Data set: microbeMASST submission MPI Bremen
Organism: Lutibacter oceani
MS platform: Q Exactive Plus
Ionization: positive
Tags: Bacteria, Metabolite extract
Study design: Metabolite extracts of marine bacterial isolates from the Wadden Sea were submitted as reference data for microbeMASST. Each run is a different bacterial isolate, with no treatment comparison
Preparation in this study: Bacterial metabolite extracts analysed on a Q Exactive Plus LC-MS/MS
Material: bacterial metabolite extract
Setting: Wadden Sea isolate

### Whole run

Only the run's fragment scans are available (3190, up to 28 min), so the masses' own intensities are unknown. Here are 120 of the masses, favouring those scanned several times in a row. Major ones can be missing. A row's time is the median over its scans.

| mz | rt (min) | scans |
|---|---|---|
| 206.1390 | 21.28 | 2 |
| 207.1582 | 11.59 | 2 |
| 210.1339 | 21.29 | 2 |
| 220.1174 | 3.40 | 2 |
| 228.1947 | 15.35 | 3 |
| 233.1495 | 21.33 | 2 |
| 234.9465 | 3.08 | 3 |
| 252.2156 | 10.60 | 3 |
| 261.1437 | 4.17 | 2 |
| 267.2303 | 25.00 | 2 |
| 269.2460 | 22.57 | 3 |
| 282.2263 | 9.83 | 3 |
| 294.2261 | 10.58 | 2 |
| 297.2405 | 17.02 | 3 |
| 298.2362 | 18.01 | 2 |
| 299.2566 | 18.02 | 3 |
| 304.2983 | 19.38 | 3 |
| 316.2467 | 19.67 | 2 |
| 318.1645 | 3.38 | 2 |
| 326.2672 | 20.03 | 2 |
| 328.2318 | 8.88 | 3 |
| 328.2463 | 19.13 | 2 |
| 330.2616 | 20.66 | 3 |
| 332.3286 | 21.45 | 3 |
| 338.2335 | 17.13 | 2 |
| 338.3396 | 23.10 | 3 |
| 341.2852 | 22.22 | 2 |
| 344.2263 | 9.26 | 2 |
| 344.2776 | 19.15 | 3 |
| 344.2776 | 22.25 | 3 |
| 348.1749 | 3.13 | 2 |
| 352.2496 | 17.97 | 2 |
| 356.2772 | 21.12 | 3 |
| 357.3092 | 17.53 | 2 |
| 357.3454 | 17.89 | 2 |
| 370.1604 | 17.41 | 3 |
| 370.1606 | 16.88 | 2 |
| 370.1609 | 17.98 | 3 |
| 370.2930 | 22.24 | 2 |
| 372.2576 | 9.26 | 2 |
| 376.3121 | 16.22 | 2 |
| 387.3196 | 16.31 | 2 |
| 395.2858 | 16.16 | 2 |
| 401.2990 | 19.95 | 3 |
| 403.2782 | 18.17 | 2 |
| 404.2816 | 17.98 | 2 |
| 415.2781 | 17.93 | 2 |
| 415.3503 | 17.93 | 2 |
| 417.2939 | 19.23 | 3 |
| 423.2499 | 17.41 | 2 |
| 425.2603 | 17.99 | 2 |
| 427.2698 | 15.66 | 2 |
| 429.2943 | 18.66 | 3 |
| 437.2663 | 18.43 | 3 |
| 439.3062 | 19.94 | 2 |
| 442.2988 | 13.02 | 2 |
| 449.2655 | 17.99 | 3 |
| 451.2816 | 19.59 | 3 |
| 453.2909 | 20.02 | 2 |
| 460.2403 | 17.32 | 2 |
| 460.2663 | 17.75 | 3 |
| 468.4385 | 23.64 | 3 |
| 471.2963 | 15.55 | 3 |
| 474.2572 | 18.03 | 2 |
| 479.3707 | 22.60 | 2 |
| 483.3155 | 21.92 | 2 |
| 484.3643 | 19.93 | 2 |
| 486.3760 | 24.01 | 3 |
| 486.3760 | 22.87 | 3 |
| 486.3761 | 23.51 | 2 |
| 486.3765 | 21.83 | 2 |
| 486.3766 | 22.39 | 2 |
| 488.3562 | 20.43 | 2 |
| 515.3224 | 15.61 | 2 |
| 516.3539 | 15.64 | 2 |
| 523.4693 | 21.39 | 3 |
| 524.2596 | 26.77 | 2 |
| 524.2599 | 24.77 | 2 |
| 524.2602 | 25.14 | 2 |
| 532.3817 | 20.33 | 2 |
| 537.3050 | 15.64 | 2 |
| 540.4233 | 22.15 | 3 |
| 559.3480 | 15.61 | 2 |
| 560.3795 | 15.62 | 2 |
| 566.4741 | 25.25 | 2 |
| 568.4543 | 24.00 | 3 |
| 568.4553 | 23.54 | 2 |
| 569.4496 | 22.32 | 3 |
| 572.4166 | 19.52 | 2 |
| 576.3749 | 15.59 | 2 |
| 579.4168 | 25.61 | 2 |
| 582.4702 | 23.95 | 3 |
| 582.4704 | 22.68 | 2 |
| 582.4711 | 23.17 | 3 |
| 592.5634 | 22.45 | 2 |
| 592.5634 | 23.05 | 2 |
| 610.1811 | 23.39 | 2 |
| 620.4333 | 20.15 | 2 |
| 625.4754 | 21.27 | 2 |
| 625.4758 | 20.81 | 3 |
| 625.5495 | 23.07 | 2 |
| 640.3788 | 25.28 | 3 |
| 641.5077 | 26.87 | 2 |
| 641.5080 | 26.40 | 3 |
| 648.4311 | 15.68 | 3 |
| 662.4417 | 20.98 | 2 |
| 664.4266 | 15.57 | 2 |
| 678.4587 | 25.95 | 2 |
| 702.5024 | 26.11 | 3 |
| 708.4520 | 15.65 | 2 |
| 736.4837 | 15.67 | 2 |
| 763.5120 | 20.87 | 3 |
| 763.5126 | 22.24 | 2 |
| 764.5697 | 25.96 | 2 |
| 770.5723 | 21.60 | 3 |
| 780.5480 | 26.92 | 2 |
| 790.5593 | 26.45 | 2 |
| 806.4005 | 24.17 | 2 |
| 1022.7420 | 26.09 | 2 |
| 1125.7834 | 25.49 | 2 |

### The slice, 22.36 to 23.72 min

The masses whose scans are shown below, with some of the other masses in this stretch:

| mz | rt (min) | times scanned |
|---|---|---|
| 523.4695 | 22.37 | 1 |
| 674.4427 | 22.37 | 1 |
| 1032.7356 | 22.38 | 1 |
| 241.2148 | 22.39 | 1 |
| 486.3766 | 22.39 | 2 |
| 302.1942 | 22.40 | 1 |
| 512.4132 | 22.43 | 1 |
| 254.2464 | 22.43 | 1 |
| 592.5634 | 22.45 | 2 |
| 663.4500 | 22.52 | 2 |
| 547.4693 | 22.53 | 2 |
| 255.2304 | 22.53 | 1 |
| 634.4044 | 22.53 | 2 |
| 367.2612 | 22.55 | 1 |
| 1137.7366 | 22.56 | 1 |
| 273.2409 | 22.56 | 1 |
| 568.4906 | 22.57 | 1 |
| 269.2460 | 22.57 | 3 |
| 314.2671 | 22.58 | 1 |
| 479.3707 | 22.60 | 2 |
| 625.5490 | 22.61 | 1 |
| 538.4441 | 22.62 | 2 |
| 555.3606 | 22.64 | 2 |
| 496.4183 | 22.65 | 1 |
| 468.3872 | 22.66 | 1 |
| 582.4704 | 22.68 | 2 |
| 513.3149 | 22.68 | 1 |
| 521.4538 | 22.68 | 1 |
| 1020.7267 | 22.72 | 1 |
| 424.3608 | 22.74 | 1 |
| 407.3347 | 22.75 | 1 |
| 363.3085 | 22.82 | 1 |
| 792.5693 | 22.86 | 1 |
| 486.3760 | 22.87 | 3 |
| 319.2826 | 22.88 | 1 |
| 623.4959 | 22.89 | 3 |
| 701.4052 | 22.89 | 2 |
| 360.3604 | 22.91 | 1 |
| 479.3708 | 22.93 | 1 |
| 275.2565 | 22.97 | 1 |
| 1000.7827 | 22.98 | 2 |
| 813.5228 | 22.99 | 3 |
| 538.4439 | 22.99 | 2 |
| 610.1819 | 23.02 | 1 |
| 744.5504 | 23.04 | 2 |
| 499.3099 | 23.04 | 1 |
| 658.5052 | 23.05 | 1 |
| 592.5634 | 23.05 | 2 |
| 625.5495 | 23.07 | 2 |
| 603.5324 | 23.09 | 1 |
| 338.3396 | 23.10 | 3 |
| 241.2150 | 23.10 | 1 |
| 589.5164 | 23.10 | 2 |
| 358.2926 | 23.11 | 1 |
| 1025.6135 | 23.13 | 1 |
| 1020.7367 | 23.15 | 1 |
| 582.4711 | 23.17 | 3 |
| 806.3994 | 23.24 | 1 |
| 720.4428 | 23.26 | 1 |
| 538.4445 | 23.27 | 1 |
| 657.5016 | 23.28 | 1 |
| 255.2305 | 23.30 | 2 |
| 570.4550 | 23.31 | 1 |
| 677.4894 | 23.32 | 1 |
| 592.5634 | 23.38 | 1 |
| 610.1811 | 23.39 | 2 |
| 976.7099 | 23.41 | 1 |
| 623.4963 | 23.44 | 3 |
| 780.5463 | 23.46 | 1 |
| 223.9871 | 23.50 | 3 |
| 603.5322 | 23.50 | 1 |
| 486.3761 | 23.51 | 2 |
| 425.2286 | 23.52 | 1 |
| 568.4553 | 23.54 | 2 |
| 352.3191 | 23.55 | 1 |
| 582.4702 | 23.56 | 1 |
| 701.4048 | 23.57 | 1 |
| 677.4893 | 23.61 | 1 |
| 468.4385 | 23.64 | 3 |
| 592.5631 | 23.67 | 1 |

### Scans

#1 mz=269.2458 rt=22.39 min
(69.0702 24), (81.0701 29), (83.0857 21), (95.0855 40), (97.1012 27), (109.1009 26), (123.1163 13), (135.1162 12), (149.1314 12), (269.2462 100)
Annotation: Ion formula C17H33O2+; adduct and structure open. Estimated probability 1.00.
Fragment ions:
269.2462 = C17H33O2+ precursor
135.1162 = C10H15+
123.1163 = C9H15+
109.1009 = C8H13+
97.1012 = C7H13+
95.0855 = C7H11+
83.0857 = C6H11+
81.0701 = C6H9+
69.0702 = C5H9+

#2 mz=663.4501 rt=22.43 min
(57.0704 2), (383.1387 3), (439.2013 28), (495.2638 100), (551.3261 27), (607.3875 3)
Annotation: Level 2: Tris(2,4-di-tert-butylphenyl)phosphate | C42H63O4P | [M+H]+ | CC(C)(C)c1ccc(OP(=O)(Oc2ccc(C(C)(C)C)cc2C(C)(C)C)Oc2ccc(C(C)(C)C)cc2C(C)(C)C)c(C(C)(C)C)c1.
Fragment ions:
607.3875 = C38H56O4P+
551.3261 = C34H48O4P+
495.2638 = C30H40O4P+
439.2013 = C26H32O4P+
383.1387 = C22H24O4P+

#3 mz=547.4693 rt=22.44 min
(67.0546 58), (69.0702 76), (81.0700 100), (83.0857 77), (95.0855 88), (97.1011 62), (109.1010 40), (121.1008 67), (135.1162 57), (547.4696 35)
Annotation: Ion formula C35H63O4+; adduct and structure open. Estimated probability 0.99. Likely class: Glycerolipids.
Fragment ions:
547.4696 = C35H63O4+ precursor
135.1162 = C10H15+
121.1008 = C9H13+
109.1010 = C8H13+
97.1011 = C7H13+
95.0855 = C7H11+
83.0857 = C6H11+
81.0700 = C6H9+
69.0702 = C5H9+
67.0546 = C5H7+

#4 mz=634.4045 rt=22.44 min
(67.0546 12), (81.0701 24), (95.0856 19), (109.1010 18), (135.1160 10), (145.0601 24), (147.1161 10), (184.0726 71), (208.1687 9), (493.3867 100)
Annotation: Ion formula C32H61NO9P+; adduct and structure open. Estimated probability 0.96.
Fragment ions:
493.3867 = C30H53O5+
208.1687 = C13H22NO+
184.0726 = C5H15NO4P+
147.1161 = C11H15+
135.1160 = C10H15+
109.1010 = C8H13+
95.0856 = C7H11+
81.0701 = C6H9+
67.0546 = C5H7+

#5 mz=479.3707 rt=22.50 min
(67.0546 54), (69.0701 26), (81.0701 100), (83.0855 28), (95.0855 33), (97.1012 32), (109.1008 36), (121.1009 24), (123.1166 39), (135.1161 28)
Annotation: Ion formula C29H51O5+; adduct and structure open. Estimated probability 0.97.
Fragment ions:
135.1161 = C10H15+
123.1166 = C9H15+
121.1009 = C9H13+
109.1008 = C8H13+
97.1012 = C7H13+
95.0855 = C7H11+
83.0855 = C6H11+
81.0701 = C6H9+
69.0701 = C5H9+
67.0546 = C5H7+

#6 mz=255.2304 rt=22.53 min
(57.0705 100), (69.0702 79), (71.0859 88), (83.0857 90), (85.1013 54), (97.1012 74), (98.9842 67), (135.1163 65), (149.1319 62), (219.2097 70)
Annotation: Ion formula C16H31O2+; adduct and structure open. Estimated probability 1.00. Likely class: Fatty Acyls.
Fragment ions:
219.2097 = C16H27+
135.1163 = C10H15+
97.1012 = C7H13+
85.1013 = C6H13+
83.0857 = C6H11+
71.0859 = C5H11+
69.0702 = C5H9+
57.0705 = C4H9+

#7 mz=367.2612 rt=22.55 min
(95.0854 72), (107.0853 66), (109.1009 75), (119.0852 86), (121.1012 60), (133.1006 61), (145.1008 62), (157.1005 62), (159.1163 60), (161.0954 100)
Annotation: Ion formula C25H35O2+; adduct and structure open. Estimated probability 0.93.
Fragment ions:
161.0954 = C11H13O+
159.1163 = C12H15+
157.1005 = C12H13+
145.1008 = C11H13+
133.1006 = C10H13+
121.1012 = C9H13+
119.0852 = C9H11+
109.1009 = C8H13+
107.0853 = C8H11+
95.0854 = C7H11+

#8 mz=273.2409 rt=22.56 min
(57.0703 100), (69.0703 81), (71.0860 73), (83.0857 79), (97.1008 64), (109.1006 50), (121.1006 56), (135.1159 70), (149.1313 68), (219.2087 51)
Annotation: Likely formula C16H32O3 ([M+H]+, ion C16H33O3+). Estimated probability 0.97. Likely class: Fatty Acyls.
Fragment ions:
149.1313 = C11H17+
135.1159 = C10H15+
121.1006 = C9H13+
109.1006 = C8H13+
97.1008 = C7H13+
83.0857 = C6H11+
71.0860 = C5H11+
69.0703 = C5H9+
57.0703 = C4H9+

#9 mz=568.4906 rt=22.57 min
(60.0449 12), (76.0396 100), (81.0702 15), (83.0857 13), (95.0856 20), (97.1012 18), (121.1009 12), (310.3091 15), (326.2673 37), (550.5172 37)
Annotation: [M+H]+ of C34H65NO5; a weak lead is CC(C)CCCCCCCCCCCC(=O)OC(CCCCCCCCCCCC(C)C)CC(=O)NCC(=O)O or something close to it. Estimated probability 0.51. Likely class: Carboxylic acids and derivatives.
Fragment ions:
326.2673 = C19H36NO3+
310.3091 = C20H40NO+
121.1009 = C9H13+
97.1012 = C7H13+
95.0856 = C7H11+
83.0857 = C6H11+
81.0702 = C6H9+
76.0396 = C2H6NO2+
60.0449 = C2H6NO+

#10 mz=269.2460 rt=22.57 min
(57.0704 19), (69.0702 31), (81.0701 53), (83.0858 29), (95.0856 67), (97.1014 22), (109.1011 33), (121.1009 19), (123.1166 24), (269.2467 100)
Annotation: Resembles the [M+H]+ spectrum of FA 18:1 (m/z 283.2632); the precursor differs by -CH2. So [M+H]+ of C17H32O2. Likely change: one CH2 fewer (demethylated form or lower homolog). The formula is firmer than the structure.
Fragment ions:
269.2467 = C17H33O2+ precursor
123.1166 = C9H15+
121.1009 = C9H13+
109.1011 = C8H13+
97.1014 = C7H13+
95.0856 = C7H11+
83.0858 = C6H11+
81.0701 = C6H9+
69.0702 = C5H9+
57.0704 = C4H9+

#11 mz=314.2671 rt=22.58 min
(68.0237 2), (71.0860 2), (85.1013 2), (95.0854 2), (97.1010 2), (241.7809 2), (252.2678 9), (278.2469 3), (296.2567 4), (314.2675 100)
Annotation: Ion formula C18H36NO3+; adduct and structure open. Estimated probability 1.00.
Fragment ions:
314.2675 = C18H36NO3+ precursor
296.2567 = C18H34NO2+
278.2469 = C18H32NO+
252.2678 = C17H34N+
97.1010 = C7H13+
95.0854 = C7H11+
85.1013 = C6H13+
71.0860 = C5H11+

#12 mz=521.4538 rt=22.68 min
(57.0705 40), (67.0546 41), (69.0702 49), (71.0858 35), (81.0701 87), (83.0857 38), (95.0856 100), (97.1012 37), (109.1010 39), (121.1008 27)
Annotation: Ion formula C33H61O4+; adduct and structure open. Estimated probability 0.99. Likely class: Glycerolipids.
Fragment ions:
121.1008 = C9H13+
109.1010 = C8H13+
97.1012 = C7H13+
95.0856 = C7H11+
83.0857 = C6H11+
81.0701 = C6H9+
71.0858 = C5H11+
69.0702 = C5H9+
67.0546 = C5H7+
57.0705 = C4H9+

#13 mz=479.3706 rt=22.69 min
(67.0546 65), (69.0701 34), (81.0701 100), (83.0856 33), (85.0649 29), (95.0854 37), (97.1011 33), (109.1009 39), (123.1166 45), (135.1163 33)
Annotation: Ion formula C29H51O5+; adduct and structure open. Estimated probability 0.97.
Fragment ions:
135.1163 = C10H15+
123.1166 = C9H15+
109.1009 = C8H13+
97.1011 = C7H13+
95.0854 = C7H11+
85.0649 = C5H9O+
83.0856 = C6H11+
81.0701 = C6H9+
69.0701 = C5H9+
67.0546 = C5H7+

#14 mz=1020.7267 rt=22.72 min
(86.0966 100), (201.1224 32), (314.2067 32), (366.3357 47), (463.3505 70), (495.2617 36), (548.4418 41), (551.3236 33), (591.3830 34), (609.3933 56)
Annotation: By mass alone: 86.0966 C5H12N+. Commonly read as 86.0966 (leucine or isoleucine immonium), though other structures fit. No confident formula. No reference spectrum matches.

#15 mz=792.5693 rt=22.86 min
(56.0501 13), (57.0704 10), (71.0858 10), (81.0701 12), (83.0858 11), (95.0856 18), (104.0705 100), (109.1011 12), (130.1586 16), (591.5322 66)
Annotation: Best ion formula, uncertain: C42H83NO10P+. Estimated probability 0.51.
Fragment ions:
591.5322 = C38H71O4+
130.1586 = C8H20N+
109.1011 = C8H13+
104.0705 = C4H10NO2+
95.0856 = C7H11+
83.0858 = C6H11+
81.0701 = C6H9+
71.0858 = C5H11+
57.0704 = C4H9+
56.0501 = C3H6N+

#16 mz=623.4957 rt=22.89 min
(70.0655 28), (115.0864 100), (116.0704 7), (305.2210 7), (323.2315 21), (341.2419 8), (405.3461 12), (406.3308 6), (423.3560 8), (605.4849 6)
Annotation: Likely formula C36H66N2O6 ([M+H]+, ion C36H67N2O6+). Estimated probability 0.97.
Fragment ions:
423.3560 = C25H47N2O3+
406.3308 = C25H44NO3+
405.3461 = C25H45N2O2+
341.2419 = C18H33N2O4+
323.2315 = C18H31N2O3+
305.2210 = C18H29N2O2+
116.0704 = C5H10NO2+
115.0864 = C5H11N2O+
70.0655 = C4H8N+

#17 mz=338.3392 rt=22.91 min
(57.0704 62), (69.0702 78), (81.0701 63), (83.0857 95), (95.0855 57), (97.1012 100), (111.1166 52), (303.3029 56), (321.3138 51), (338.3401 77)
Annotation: Lipid FA 22:1 amide (C22H43NO, [M+H]+), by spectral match. (fatty acid amide).
Fragment ions:
338.3401 = C22H44NO+ precursor
321.3138 = C22H41O+
303.3029 = C22H39+
111.1166 = C8H15+
97.1012 = C7H13+
95.0855 = C7H11+
83.0857 = C6H11+
81.0701 = C6H9+
69.0702 = C5H9+
57.0704 = C4H9+

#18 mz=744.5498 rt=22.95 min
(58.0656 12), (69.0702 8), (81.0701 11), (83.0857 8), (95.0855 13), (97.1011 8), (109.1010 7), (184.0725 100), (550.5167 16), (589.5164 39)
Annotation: Ion formula C41H79NO8P+; adduct and structure open. Estimated probability 0.99. Likely class: Glycerophospholipids.
Fragment ions:
589.5164 = C38H69O4+
550.5167 = C35H68NO3+
184.0725 = C5H15NO4P+
109.1010 = C8H13+
97.1011 = C7H13+
95.0855 = C7H11+
83.0857 = C6H11+
81.0701 = C6H9+
69.0702 = C5H9+
58.0656 = C3H8N+

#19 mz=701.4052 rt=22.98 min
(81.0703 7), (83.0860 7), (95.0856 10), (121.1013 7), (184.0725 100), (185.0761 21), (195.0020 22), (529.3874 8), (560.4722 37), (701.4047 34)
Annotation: By mass alone: 121.1013 C9H13+, 95.0856 C7H11+, 83.0860 C6H11+, 81.0703 C6H9+. No confident formula. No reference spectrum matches.

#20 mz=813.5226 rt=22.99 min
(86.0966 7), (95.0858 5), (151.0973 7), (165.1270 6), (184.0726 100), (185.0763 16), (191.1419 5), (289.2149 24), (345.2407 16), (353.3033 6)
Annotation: By mass alone: 165.1270 C11H17O+, 95.0858 C7H11+, 86.0966 C5H12N+. No confident formula. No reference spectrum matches.

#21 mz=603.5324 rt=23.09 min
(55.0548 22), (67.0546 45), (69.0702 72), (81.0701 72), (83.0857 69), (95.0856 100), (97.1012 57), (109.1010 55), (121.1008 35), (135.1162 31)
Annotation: Ion formula C39H71O4+; adduct and structure open. Estimated probability 1.00. Likely class: Glycerolipids.
Fragment ions:
135.1162 = C10H15+
121.1008 = C9H13+
109.1010 = C8H13+
97.1012 = C7H13+
95.0856 = C7H11+
83.0857 = C6H11+
81.0701 = C6H9+
69.0702 = C5H9+
67.0546 = C5H7+
55.0548 = C4H7+

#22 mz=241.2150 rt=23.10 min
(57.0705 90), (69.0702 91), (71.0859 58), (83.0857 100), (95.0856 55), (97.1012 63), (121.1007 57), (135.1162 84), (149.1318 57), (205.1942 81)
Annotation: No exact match. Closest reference: 16-hydroxypalmitic acid, O=C(O)CCCCCCCCCCCCCCCO ([M+H-H2O]+ 255.2319), shifted by -14.0157 (-CH2). That gives C15H29O2+.
Fragment ions:
205.1942 = C15H25+
121.1007 = C9H13+
97.1012 = C7H13+
95.0856 = C7H11+
83.0857 = C6H11+
71.0859 = C5H11+
69.0702 = C5H9+
57.0705 = C4H9+

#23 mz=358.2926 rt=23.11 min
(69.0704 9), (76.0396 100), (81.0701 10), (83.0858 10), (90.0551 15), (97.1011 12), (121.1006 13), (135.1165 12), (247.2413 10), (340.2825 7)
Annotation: Ion formula C20H40NO4+; adduct and structure open. Estimated probability 1.00. Likely class: Carboxylic acids and derivatives.
Fragment ions:
247.2413 = C18H31+
135.1165 = C10H15+
121.1006 = C9H13+
97.1011 = C7H13+
90.0551 = C3H8NO2+
83.0858 = C6H11+
81.0701 = C6H9+
76.0396 = C2H6NO2+
69.0704 = C5H9+

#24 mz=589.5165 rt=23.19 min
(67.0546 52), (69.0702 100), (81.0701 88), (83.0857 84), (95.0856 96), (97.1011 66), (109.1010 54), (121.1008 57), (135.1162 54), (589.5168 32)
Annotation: Ion formula C38H69O4+; adduct and structure open. Estimated probability 0.99. Likely class: Glycerolipids.
Fragment ions:
589.5168 = C38H69O4+ precursor
135.1162 = C10H15+
121.1008 = C9H13+
109.1010 = C8H13+
97.1011 = C7H13+
95.0856 = C7H11+
83.0857 = C6H11+
81.0701 = C6H9+
69.0702 = C5H9+
67.0546 = C5H7+

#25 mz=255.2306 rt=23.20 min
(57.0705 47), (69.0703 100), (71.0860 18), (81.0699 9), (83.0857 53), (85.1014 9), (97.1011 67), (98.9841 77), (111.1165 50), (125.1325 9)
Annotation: Ion formula C16H31O2+; adduct and structure open. Estimated probability 1.00. Likely class: Fatty Acyls.
Fragment ions:
125.1325 = C9H17+
111.1165 = C8H15+
97.1011 = C7H13+
85.1014 = C6H13+
83.0857 = C6H11+
81.0699 = C6H9+
71.0860 = C5H11+
69.0703 = C5H9+
57.0705 = C4H9+

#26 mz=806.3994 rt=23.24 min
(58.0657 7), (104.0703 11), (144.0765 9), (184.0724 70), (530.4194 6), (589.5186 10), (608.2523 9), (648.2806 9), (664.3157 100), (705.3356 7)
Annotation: By mass alone: 144.0765 C5H10N3O2+, 104.0703 C4H10NO2+, 58.0657 C3H8N+. No confident formula. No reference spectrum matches.

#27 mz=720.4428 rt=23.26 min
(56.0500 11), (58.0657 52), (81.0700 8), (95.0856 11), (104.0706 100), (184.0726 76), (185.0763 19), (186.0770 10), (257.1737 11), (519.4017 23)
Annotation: Best ion formula, uncertain: C36H67NO11P+. Estimated probability 0.51.
Fragment ions:
519.4017 = C32H55O5+
257.1737 = C14H25O4+
184.0726 = C5H15NO4P+
104.0706 = C4H10NO2+
95.0856 = C7H11+
81.0700 = C6H9+
58.0657 = C3H8N+
56.0500 = C3H6N+

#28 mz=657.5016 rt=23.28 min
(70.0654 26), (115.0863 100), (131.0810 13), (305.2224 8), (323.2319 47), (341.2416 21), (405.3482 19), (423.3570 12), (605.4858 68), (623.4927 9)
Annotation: Best ion formula, uncertain: C36H69N2O8+. Estimated probability 0.78. Likely class: Carboxylic acids and derivatives.
Fragment ions:
423.3570 = C25H47N2O3+
405.3482 = C25H45N2O2+
341.2416 = C18H33N2O4+
323.2319 = C18H31N2O3+
305.2224 = C18H29N2O2+
131.0810 = C5H11N2O2+
115.0863 = C5H11N2O+
70.0654 = C4H8N+

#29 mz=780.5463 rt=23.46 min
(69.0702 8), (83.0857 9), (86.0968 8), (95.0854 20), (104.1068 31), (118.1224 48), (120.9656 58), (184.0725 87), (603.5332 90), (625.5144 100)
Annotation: Likely formula C42H80NO8P ([M+Na]+, ion C42H80NNaO8P+). Estimated probability 0.87. Likely class: Glycerophospholipids.
Fragment ions:
118.1224 = C6H16NO+
104.1068 = C5H14NO+
95.0854 = C7H11+
86.0968 = C5H12N+
83.0857 = C6H11+
69.0702 = C5H9+
Candidates for C42H80NO8P [M+Na]+, with the chance of each:
PE-NMe(18:1(11Z)/18:1(9Z)), CCCCCCC=CCCCCCCCCCC(=O)OCC(COP(=O)(O)OCCNC)OC(=O)CCCCCCCC=CCCCCCCCC, p=0.15
PE-NMe(16:0/20:2(11Z,14Z)), CCCCCC=CCC=CCCCCCCCCCC(=O)OC(COC(=O)CCCCCCCCCCCCCCC)COP(=O)(O)OCCNC, p=0.04
PE-NMe(20:2(11Z,14Z)/16:0), CCCCCC=CCC=CCCCCCCCCCC(=O)OCC(COP(=O)(O)OCCNC)OC(=O)CCCCCCCCCCCCCCC, p=0.04
not listed, p=0.77

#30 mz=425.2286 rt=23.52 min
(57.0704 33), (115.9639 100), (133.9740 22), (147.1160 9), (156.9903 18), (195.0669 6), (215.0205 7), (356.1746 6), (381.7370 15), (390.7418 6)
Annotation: By mass alone: 147.1160 C11H15+, 57.0704 C4H9+. No confident formula. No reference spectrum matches.

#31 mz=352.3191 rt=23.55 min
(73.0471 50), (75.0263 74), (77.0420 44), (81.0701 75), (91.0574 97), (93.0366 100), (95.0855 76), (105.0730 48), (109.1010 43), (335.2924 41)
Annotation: Likely formula C22H38O2 ([M+NH4]+, ion C22H42NO2+). Much of the strong signal is not assigned to this ion.

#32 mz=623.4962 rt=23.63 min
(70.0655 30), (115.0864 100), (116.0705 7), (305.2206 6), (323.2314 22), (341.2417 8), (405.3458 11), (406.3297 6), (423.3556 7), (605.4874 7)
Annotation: Likely formula C36H66N2O6 ([M+H]+, ion C36H67N2O6+). Estimated probability 0.97.
Fragment ions:
605.4874 = C36H65N2O5+
423.3556 = C25H47N2O3+
406.3297 = C25H44NO3+
405.3458 = C25H45N2O2+
341.2417 = C18H33N2O4+
323.2314 = C18H31N2O3+
305.2206 = C18H29N2O2+
116.0705 = C5H10NO2+
115.0864 = C5H11N2O+
70.0655 = C4H8N+

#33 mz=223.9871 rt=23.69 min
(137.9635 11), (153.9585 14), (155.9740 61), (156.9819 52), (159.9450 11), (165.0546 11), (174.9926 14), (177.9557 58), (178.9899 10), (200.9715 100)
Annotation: Likely inorganic or metal-containing ion. Estimated probability 0.80.

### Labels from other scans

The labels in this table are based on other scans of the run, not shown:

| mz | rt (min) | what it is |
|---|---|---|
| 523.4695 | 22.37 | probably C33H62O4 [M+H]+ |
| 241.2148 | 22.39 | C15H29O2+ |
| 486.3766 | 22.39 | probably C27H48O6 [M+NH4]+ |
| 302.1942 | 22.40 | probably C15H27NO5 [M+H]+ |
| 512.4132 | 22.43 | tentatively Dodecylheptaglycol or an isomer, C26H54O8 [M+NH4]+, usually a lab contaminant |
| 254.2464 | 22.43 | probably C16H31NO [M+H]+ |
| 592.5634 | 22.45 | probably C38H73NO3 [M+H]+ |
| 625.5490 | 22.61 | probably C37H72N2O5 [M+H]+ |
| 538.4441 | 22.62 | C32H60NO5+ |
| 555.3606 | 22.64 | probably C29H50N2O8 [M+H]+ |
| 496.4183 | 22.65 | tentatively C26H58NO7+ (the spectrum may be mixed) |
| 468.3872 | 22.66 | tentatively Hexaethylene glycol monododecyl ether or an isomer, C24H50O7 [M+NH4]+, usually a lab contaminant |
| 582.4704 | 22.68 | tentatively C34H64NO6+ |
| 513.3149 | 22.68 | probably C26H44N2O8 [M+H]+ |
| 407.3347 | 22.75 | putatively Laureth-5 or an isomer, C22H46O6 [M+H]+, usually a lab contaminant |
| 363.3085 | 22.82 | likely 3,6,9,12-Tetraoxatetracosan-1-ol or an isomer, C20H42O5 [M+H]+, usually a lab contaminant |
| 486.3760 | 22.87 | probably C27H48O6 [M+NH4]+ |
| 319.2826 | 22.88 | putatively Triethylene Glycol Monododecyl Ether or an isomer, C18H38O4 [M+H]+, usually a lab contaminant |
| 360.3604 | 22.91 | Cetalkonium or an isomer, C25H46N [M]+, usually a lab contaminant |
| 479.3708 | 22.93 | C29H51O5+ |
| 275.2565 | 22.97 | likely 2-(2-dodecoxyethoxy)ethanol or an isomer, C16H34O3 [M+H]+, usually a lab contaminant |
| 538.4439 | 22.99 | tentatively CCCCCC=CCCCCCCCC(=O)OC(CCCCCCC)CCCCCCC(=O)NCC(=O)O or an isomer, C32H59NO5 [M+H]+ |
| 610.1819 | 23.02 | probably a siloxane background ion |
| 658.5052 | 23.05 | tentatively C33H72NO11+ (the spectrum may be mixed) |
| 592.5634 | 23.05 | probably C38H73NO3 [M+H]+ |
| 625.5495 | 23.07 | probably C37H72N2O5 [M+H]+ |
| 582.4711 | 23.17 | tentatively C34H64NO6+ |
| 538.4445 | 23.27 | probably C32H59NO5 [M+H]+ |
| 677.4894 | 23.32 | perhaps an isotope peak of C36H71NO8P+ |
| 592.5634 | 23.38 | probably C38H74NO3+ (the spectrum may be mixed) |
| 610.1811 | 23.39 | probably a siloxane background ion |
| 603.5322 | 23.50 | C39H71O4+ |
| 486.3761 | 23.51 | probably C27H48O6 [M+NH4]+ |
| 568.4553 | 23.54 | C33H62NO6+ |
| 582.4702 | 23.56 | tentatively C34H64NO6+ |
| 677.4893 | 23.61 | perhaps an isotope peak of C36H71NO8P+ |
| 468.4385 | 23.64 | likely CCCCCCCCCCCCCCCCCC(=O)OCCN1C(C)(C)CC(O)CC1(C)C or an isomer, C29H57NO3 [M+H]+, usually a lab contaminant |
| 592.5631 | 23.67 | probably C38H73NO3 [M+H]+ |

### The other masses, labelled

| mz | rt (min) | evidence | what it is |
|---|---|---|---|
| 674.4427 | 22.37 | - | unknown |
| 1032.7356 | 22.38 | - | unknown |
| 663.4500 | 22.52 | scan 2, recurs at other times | putatively Tris(2,4-di-tert-butylphenyl)phosphate, C42H63O4P [M+H]+, usually a lab contaminant (perhaps background, or a peak's tail) |
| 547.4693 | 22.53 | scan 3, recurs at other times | C35H63O4+ (perhaps background, or a peak's tail) |
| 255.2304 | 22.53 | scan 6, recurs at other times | C16H31O2+ (perhaps background, or a peak's tail) |
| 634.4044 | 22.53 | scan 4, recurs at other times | C32H61NO9P+ (perhaps background, or a peak's tail) |
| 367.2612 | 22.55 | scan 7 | C25H35O2+ |
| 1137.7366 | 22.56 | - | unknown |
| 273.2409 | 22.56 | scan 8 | probably C16H32O3 [M+H]+ |
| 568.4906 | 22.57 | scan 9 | tentatively CC(C)CCCCCCCCCCCC(=O)OC(CCCCCCCCCCCC(C)C)CC(=O)NCC(=O)O or an isomer, C34H65NO5 [M+H]+ |
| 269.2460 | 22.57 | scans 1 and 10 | probably C17H32O2 [M+H]+ |
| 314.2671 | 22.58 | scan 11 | C18H36NO3+ |
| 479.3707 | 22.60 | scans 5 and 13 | C29H51O5+ |
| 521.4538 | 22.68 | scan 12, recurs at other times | C33H61O4+ (perhaps background, or a peak's tail) |
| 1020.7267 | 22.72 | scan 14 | unknown |
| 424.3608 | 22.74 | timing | probably [M+NH4]+ of the molecule that gives 407.3347 (putatively Laureth-5 or an isomer), usually a lab contaminant |
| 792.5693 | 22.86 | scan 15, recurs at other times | tentatively C42H83NO10P+ (perhaps background, or a peak's tail) |
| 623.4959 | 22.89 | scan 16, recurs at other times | probably C36H66N2O6 [M+H]+ (perhaps background, or a peak's tail) |
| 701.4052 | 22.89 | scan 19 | unknown |
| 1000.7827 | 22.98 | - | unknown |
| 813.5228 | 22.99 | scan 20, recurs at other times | unknown (perhaps background, or a peak's tail) |
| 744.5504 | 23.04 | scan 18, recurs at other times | C41H79NO8P+ (perhaps background, or a peak's tail) |
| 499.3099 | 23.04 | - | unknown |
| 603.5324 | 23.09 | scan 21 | C39H71O4+ |
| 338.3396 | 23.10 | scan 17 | putatively FA 22:1 amide, C22H43NO [M+H]+, usually a lab contaminant |
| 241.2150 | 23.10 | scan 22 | C15H29O2+ |
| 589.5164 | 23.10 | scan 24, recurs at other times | C38H69O4+ (perhaps background, or a peak's tail) |
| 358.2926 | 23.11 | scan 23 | C20H40NO4+ |
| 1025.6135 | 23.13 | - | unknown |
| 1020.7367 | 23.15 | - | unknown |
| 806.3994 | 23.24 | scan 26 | unknown |
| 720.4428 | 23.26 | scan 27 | tentatively C36H67NO11P+ |
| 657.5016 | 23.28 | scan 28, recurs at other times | tentatively C36H69N2O8+ (perhaps background, or a peak's tail) |
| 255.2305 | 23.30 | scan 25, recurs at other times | C16H31O2+ (perhaps background, or a peak's tail) |
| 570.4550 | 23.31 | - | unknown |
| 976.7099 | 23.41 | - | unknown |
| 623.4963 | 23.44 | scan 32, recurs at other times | probably C36H66N2O6 [M+H]+ (perhaps background, or a peak's tail) |
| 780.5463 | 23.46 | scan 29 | probably C42H80NO8P [M+Na]+ |
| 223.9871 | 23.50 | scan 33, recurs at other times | probably an inorganic or metal-containing ion (perhaps background, or a peak's tail) |
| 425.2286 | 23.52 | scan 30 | unknown |
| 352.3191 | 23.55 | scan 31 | probably C22H38O2 [M+NH4]+ (the spectrum may be mixed) |
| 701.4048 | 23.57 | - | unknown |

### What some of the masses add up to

- At 22.75 min, 2 masses probably come from one molecule, putatively Laureth-5 or an isomer (C22H46O6), usually a lab contaminant: 407.3347 [M+H]+ and 424.3608 [M+NH4]+.